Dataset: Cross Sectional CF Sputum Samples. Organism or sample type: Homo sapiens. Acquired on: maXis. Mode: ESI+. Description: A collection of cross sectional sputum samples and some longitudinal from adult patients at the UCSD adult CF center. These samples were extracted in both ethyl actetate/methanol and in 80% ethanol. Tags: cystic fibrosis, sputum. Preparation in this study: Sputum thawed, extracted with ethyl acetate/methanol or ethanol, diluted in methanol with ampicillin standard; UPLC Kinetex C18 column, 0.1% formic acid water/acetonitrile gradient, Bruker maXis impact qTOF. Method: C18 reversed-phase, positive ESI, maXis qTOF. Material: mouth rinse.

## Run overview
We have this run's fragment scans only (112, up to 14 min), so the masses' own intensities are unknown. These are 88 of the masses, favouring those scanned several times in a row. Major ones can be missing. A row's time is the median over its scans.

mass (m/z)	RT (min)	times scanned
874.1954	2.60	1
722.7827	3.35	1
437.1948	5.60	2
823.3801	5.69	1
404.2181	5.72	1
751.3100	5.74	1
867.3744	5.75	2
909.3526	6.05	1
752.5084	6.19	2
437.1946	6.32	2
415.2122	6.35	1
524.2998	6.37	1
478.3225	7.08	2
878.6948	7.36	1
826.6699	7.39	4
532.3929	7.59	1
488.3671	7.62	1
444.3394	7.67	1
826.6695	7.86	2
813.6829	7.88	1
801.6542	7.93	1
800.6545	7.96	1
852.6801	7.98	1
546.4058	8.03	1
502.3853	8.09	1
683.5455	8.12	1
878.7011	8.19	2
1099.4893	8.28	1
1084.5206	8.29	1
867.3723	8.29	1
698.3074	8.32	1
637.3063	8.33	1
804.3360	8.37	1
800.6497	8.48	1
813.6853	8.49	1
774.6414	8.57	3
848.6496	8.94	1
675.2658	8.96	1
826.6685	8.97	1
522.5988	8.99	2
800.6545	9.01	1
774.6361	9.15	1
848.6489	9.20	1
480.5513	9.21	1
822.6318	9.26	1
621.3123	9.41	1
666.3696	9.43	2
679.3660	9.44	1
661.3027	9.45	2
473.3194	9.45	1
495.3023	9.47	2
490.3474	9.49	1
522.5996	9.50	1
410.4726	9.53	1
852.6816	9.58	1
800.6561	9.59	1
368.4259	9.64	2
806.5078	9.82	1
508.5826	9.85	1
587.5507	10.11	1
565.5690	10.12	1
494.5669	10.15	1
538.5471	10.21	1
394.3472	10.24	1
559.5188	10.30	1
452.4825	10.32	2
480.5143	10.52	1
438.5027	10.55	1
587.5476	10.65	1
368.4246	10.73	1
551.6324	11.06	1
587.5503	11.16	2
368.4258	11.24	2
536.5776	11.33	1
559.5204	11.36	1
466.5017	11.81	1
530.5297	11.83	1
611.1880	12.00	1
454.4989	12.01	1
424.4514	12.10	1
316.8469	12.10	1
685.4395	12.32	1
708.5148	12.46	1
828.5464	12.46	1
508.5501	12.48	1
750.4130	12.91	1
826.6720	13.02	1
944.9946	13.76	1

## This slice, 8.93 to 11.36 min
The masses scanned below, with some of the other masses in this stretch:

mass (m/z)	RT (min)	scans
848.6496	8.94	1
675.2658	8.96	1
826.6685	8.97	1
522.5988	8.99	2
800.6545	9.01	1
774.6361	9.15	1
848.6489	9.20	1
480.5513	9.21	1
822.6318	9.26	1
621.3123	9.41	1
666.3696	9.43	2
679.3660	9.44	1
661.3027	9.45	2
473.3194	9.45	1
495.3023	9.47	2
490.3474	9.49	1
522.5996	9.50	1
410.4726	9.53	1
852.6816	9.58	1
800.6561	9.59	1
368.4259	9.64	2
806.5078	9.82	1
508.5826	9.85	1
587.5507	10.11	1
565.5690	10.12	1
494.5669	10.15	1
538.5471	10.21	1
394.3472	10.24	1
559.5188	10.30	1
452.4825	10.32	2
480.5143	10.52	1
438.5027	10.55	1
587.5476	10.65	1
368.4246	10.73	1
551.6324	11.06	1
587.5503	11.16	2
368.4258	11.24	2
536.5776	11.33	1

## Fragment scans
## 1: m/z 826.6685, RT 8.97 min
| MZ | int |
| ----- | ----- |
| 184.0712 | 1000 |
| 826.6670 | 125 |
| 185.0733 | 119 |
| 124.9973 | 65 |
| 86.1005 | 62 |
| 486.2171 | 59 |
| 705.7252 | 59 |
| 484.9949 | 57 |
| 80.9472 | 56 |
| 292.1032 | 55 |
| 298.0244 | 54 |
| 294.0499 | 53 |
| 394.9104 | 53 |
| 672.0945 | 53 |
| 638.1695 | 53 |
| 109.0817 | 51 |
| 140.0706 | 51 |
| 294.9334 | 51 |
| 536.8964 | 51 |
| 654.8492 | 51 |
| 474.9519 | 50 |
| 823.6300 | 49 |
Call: Best ion formula, uncertain: C48H93NO7P+. A better scan would help confirm this.

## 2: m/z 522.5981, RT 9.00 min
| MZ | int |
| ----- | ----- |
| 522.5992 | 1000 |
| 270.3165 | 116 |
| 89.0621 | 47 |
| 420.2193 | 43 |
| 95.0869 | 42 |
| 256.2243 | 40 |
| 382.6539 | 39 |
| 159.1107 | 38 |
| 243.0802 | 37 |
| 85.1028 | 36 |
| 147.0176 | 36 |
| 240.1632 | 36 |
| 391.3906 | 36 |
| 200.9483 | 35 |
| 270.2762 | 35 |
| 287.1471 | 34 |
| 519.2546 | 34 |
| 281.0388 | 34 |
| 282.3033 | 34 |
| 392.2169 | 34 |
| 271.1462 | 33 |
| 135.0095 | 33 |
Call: Best ion formula, uncertain: C36H76N+.

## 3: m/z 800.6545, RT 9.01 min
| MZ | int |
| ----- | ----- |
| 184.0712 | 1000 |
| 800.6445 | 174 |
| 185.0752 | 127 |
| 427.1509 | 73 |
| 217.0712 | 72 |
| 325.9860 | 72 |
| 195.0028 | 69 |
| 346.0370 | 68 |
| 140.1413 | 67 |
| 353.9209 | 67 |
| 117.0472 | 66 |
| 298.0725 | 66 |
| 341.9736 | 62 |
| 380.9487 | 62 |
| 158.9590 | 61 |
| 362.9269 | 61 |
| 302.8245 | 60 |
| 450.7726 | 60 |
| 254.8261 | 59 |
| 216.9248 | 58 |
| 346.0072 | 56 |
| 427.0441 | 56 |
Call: Best ion formula, uncertain: C46H91NO7P+.

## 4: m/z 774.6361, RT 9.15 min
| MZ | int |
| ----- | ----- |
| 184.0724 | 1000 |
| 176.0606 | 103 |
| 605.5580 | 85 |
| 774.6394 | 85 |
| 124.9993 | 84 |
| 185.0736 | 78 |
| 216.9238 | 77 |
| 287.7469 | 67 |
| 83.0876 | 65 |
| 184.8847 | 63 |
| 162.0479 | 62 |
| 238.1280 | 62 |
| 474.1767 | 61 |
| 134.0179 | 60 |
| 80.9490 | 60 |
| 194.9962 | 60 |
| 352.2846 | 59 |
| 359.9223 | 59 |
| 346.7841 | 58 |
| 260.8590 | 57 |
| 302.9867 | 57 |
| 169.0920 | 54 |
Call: Lipid: PC O-36:1 (C44H88NO7P, [M+H]+).
Peak assignments: 124.9993: C2H6O4P+; 184.0724: C5H15NO4P+; 352.2846: C21H38NO3+; 774.6394: precursor

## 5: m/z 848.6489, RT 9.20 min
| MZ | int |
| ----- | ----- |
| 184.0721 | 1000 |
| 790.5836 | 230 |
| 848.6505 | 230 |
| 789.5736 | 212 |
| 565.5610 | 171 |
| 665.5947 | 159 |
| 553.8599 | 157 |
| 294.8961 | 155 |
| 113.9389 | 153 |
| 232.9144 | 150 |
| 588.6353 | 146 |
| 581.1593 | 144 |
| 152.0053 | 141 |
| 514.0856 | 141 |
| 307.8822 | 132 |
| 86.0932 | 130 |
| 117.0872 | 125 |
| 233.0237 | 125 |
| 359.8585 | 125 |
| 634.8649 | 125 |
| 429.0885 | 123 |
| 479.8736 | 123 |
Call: Best ion formula, uncertain: C50H91NO7P+. A better scan would help confirm this.

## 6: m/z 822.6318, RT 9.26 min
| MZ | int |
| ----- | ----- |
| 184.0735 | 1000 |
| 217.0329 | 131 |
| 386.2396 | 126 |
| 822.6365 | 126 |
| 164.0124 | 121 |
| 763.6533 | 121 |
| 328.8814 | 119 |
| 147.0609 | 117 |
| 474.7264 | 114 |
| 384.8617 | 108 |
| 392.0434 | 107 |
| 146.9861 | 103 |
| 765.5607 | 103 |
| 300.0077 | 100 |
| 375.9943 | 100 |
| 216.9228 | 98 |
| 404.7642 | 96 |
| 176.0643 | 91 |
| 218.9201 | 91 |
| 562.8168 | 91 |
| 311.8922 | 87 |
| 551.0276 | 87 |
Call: Tentatively the lipid PC O-40:5 (C48H88NO7P, [M+H]+). A better scan would help confirm this.
Peak assignments: 184.0735: C5H15NO4P+; 822.6365: precursor

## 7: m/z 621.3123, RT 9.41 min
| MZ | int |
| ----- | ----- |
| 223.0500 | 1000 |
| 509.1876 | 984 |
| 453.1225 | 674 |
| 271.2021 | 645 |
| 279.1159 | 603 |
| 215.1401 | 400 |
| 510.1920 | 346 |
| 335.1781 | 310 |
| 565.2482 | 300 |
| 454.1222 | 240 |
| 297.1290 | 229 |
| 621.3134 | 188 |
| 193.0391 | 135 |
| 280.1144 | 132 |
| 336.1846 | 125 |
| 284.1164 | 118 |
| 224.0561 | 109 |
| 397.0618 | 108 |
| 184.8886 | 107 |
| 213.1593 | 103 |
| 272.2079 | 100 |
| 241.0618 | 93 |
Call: Likely formula C33H50O7P2 ([M+H]+, ion C33H51O7P2+).
Peak assignments: 193.0391: C3H15O5P2+; 223.0500: C4H17O6P2+; 241.0618: C11H14O4P+; 284.1164: C14H21O4P+•; 297.1290: C22H17O+; 336.1846: C19H29O3P+•; 397.0618: C17H19O7P2+; 453.1225: C21H27O7P2+; 509.1876: C25H35O7P2+; 565.2482: C29H43O7P2+ (loss of C4H8); 621.3134: precursor
Structure candidates for C33H50O7P2 [M+H]+, most likely first: CC(C)(C)c1ccc(OP2OCC3(CO2)COP(=O)(Oc2ccc(C(C)(C)C)cc2C(C)(C)C)OC3)c(C(C)(C)C)c1, p=45%; not listed, p=55%

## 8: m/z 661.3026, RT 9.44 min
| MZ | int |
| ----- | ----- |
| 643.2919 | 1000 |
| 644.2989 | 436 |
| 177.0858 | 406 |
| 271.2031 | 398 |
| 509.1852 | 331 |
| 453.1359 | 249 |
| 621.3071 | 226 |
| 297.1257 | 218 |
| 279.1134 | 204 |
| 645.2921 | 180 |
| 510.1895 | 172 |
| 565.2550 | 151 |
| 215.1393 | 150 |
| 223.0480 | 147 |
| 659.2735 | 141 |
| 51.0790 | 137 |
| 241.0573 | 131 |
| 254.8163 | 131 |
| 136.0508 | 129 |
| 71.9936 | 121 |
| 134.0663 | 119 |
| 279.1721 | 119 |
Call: Losses from the precursor: H2O to 643.2919. Formula candidates: C39H41N4O6+ 0.08. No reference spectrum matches.

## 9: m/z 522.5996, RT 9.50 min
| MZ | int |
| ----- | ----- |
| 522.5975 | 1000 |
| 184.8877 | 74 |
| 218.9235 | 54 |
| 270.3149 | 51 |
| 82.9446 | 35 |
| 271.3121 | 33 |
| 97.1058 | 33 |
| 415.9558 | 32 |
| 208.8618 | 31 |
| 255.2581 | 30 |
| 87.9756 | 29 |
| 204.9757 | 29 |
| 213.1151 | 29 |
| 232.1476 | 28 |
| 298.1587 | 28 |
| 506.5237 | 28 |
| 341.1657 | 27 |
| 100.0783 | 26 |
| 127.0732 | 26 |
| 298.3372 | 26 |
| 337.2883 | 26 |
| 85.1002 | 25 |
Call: Best ion formula, uncertain: C36H76N+. A better scan would help confirm this.

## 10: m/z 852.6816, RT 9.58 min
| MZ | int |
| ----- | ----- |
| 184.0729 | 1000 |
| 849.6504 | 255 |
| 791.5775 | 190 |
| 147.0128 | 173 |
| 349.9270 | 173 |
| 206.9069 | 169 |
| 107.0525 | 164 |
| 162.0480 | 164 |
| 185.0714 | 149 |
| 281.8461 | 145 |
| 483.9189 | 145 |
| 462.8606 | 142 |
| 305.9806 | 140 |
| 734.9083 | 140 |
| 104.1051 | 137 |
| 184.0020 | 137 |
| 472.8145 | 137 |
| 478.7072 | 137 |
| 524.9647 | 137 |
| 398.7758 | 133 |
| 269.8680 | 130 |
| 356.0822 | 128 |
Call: ether phosphatidylcholine; PC O-42:4; C50H94NO7P; [M+H]+.
Peak assignments: 184.0729: C5H15NO4P+

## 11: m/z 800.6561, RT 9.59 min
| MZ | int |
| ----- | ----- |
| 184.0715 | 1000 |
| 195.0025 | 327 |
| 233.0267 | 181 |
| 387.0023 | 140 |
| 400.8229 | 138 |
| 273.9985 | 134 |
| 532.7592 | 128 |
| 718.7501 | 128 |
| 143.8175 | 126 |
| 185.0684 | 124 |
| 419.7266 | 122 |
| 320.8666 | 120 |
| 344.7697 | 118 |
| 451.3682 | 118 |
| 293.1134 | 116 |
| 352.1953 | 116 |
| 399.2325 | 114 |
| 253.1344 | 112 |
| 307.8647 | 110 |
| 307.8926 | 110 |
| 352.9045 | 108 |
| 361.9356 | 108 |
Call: ether phosphatidylcholine; PC O-38:2; C46H90NO7P; [M+H]+. Sum composition; the individual chains are not resolved.
Peak assignments: 185.0684: C8H11NO4+•; 293.1134: C12H22O6P+

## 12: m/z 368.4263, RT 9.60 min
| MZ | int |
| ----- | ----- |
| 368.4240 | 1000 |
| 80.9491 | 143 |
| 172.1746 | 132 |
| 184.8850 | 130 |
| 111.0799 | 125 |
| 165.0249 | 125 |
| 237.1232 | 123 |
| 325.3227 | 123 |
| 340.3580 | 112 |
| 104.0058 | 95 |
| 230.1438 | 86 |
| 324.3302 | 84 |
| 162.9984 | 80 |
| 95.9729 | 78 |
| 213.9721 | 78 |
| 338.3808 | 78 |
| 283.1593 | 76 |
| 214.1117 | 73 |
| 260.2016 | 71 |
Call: Best ion formula, uncertain: C25H54N+. A better scan would help confirm this. Some main peaks are unassigned, so the spectrum may be mixed.

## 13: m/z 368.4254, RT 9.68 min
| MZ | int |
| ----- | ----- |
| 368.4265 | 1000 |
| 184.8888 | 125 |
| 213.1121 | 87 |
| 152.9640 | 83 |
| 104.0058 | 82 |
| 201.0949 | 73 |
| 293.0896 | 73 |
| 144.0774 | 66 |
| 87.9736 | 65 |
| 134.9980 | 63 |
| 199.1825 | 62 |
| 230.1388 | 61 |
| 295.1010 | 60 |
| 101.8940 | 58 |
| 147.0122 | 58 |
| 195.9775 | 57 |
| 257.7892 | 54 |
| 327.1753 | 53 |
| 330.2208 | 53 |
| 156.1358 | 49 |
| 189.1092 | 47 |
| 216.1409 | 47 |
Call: Best ion formula, uncertain: C25H54N+.

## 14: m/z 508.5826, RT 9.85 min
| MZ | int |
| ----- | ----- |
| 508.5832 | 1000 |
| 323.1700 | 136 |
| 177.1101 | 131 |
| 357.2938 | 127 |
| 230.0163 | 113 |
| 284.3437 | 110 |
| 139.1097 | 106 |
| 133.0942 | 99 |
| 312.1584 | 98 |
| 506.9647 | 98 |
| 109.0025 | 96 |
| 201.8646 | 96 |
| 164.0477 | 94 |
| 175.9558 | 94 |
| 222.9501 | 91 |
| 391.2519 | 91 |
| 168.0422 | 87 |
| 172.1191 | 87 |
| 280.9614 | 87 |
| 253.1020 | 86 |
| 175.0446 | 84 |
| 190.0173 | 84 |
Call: Best ion formula, uncertain: C35H74N+. A better scan would help confirm this.

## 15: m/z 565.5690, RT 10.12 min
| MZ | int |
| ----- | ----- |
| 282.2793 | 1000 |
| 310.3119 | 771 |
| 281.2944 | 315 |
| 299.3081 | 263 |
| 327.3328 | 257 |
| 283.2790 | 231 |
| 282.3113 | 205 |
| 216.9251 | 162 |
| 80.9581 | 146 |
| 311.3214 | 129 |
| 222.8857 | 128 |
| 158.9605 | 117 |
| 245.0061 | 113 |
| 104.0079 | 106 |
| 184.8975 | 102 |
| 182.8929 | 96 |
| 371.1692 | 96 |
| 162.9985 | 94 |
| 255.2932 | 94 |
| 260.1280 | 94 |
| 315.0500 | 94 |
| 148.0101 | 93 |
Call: Best ion formula, uncertain: C36H73N2O2+. A better scan would help confirm this.
Peak assignments: 281.2944: C18H37N2+; 282.2793: C18H36NO+; 310.3119: C20H40NO+
Structure candidates for C36H72N2O2 [M+H]+, most likely first: N-[2-(hexadecanoylamino)ethyl]octadecanamide, CCCCCCCCCCCCCCCCCC(=O)NCCNC(=O)CCCCCCCCCCCCCCC, p=15%; N-[4-(hexadecanoylamino)butyl]hexadecanamide, CCCCCCCCCCCCCCCC(=O)NCCCCNC(=O)CCCCCCCCCCCCCCC, p=9%; not listed, p=76%

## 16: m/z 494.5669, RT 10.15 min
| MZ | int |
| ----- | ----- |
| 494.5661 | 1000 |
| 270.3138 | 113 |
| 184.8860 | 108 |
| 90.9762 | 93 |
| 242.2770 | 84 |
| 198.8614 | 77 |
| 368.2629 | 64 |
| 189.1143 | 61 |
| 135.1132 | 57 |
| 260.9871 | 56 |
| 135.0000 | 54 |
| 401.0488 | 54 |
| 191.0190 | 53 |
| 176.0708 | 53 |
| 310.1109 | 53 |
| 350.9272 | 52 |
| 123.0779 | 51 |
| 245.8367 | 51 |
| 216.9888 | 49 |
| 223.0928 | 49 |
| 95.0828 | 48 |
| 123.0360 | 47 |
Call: Best ion formula, uncertain: C34H72N+.

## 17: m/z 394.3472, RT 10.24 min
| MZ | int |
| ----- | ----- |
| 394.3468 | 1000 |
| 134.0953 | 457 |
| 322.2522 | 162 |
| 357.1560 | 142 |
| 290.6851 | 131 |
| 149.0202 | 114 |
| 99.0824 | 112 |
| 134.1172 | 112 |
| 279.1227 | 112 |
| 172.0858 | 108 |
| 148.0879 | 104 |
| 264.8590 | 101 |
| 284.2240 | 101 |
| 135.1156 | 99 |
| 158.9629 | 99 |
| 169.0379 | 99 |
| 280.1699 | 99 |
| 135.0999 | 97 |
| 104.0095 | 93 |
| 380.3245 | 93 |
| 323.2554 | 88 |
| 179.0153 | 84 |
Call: Best ion formula, uncertain: C28H44N+. The call may need more than this one scan.

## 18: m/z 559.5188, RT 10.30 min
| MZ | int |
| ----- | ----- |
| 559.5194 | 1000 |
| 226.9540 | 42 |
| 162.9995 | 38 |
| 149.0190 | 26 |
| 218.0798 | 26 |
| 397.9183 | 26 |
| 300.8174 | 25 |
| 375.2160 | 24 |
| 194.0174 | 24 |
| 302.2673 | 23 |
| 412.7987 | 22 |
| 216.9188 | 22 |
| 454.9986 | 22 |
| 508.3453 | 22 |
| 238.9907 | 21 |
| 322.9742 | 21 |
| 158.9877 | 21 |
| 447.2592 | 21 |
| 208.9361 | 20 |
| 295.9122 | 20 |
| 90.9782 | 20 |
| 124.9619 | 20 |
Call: Best ion formula, uncertain: C34H68N2NaO2+. This ion alone may not settle the call.

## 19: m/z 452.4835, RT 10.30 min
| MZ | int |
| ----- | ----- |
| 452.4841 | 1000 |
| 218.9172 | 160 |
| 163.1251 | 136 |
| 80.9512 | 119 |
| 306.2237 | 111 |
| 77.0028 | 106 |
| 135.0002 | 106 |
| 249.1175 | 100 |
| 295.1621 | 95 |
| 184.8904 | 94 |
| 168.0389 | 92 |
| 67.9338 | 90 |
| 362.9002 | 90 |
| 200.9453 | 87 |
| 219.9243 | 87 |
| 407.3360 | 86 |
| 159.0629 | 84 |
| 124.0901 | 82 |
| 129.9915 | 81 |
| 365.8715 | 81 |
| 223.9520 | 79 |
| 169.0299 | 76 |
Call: Best ion formula, uncertain: C30H62NO+. A better scan would help confirm this.

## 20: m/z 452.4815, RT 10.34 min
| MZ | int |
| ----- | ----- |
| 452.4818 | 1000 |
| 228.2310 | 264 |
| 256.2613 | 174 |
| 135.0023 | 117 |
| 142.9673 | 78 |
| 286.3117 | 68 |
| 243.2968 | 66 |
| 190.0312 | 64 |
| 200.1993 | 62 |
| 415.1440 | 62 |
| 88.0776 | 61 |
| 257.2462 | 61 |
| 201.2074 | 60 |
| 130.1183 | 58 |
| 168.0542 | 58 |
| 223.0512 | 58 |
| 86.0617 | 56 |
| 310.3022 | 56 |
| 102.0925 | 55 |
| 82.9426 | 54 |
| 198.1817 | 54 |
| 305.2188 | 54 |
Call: Best ion formula, uncertain: C30H62NO+.

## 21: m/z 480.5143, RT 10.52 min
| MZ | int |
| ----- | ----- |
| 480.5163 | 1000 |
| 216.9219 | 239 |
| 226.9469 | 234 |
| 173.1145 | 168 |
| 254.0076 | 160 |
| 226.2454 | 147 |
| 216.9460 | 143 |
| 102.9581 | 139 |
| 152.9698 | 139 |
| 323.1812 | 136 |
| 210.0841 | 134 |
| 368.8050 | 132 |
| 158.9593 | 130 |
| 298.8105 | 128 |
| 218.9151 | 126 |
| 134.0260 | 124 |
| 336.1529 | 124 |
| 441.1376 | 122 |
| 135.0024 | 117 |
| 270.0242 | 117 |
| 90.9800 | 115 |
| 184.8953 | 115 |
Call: Best ion formula, uncertain: C32H66NO+. A better scan would help confirm this. Some main peaks are unassigned, so the spectrum may be mixed.

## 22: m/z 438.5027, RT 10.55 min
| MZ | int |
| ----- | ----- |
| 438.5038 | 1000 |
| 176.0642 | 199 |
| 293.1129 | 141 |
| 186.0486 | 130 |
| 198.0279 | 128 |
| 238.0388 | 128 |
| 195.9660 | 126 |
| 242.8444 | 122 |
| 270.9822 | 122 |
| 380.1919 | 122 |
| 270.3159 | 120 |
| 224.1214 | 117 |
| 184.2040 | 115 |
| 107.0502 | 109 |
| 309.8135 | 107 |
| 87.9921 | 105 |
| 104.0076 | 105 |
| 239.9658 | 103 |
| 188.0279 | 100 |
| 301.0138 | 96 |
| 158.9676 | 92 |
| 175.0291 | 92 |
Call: Best ion formula, uncertain: C30H64N+. Some main peaks are unassigned, so the spectrum may be mixed.

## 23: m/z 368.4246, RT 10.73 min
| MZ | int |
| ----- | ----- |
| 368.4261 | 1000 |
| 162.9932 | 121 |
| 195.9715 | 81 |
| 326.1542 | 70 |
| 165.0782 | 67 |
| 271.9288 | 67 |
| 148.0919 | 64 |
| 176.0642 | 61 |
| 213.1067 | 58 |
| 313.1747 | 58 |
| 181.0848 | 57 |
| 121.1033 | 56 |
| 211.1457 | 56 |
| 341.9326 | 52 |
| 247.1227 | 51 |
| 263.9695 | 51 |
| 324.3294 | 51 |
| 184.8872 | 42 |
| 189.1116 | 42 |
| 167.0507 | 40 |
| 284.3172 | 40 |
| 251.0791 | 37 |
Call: Best ion formula, uncertain: C25H54N+.

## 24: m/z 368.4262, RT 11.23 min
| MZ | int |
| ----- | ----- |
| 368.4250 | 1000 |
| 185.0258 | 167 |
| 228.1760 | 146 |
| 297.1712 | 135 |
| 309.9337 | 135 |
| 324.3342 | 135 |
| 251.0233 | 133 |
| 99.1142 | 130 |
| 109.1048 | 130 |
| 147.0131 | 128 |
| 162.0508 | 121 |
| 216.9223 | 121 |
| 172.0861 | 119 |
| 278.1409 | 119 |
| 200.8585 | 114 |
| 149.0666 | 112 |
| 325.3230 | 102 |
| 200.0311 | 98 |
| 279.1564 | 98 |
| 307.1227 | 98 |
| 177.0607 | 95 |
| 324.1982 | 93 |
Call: Best ion formula, uncertain: C25H54N+. A better scan would help confirm this. Some main peaks are unassigned, so the spectrum may be mixed.

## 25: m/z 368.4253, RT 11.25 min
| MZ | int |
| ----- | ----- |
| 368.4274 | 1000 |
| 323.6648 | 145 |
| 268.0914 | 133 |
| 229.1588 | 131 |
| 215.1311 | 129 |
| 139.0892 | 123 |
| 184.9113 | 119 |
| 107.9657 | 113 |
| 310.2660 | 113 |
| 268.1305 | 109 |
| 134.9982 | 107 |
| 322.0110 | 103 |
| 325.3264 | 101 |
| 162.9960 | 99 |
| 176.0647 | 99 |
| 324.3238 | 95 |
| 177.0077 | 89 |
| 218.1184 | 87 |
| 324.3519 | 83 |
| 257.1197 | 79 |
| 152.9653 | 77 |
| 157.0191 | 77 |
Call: Best ion formula, uncertain: C25H54N+. Some main peaks are unassigned, so the spectrum may be mixed.

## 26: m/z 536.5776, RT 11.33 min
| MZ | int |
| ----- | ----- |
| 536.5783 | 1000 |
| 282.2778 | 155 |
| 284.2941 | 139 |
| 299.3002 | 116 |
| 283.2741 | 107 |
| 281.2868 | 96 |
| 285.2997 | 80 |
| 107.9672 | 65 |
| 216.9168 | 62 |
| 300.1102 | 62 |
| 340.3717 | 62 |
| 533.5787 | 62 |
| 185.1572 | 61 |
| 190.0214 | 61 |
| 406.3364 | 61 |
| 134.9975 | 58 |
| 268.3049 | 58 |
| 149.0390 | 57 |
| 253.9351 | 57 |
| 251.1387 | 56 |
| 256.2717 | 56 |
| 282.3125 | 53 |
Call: Best ion formula, uncertain: C36H74NO+. A better scan would help confirm this.

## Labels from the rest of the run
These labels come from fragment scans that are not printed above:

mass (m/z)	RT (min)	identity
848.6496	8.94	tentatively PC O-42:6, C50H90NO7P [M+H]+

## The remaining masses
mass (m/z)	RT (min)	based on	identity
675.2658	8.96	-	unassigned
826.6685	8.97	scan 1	tentatively C48H93NO7P+
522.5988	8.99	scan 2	tentatively C36H76N+
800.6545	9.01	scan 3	tentatively C46H91NO7P+
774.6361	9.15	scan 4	PC O-36:1, C44H88NO7P [M+H]+
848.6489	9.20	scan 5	tentatively C50H91NO7P+
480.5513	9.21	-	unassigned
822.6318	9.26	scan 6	tentatively PC O-40:5, C48H88NO7P [M+H]+
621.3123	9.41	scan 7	probably C33H50O7P2 [M+H]+
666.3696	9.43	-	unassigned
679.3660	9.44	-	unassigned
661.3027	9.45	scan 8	unassigned
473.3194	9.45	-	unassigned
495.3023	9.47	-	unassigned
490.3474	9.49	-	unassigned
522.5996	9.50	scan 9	tentatively C36H76N+
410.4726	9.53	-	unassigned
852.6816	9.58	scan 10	PC O-42:4, C50H94NO7P [M+H]+
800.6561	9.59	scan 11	PC O-38:2, C46H90NO7P [M+H]+
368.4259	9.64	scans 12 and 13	tentatively C25H54N+ (the spectrum may be mixed)
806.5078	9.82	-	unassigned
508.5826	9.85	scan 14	tentatively C35H74N+
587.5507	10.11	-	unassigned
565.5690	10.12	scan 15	tentatively C36H73N2O2+
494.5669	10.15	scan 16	tentatively C34H72N+
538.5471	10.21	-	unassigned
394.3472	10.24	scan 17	tentatively C28H44N+
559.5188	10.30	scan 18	tentatively C34H68N2NaO2+
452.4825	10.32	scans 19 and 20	tentatively C30H62NO+
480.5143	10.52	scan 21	tentatively C32H66NO+ (the spectrum may be mixed)
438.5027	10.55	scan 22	tentatively C30H64N+ (the spectrum may be mixed)
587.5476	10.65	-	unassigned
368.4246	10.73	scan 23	tentatively C25H54N+
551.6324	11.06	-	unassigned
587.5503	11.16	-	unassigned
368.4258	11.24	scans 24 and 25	tentatively C25H54N+ (the spectrum may be mixed)
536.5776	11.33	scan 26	tentatively C36H74NO+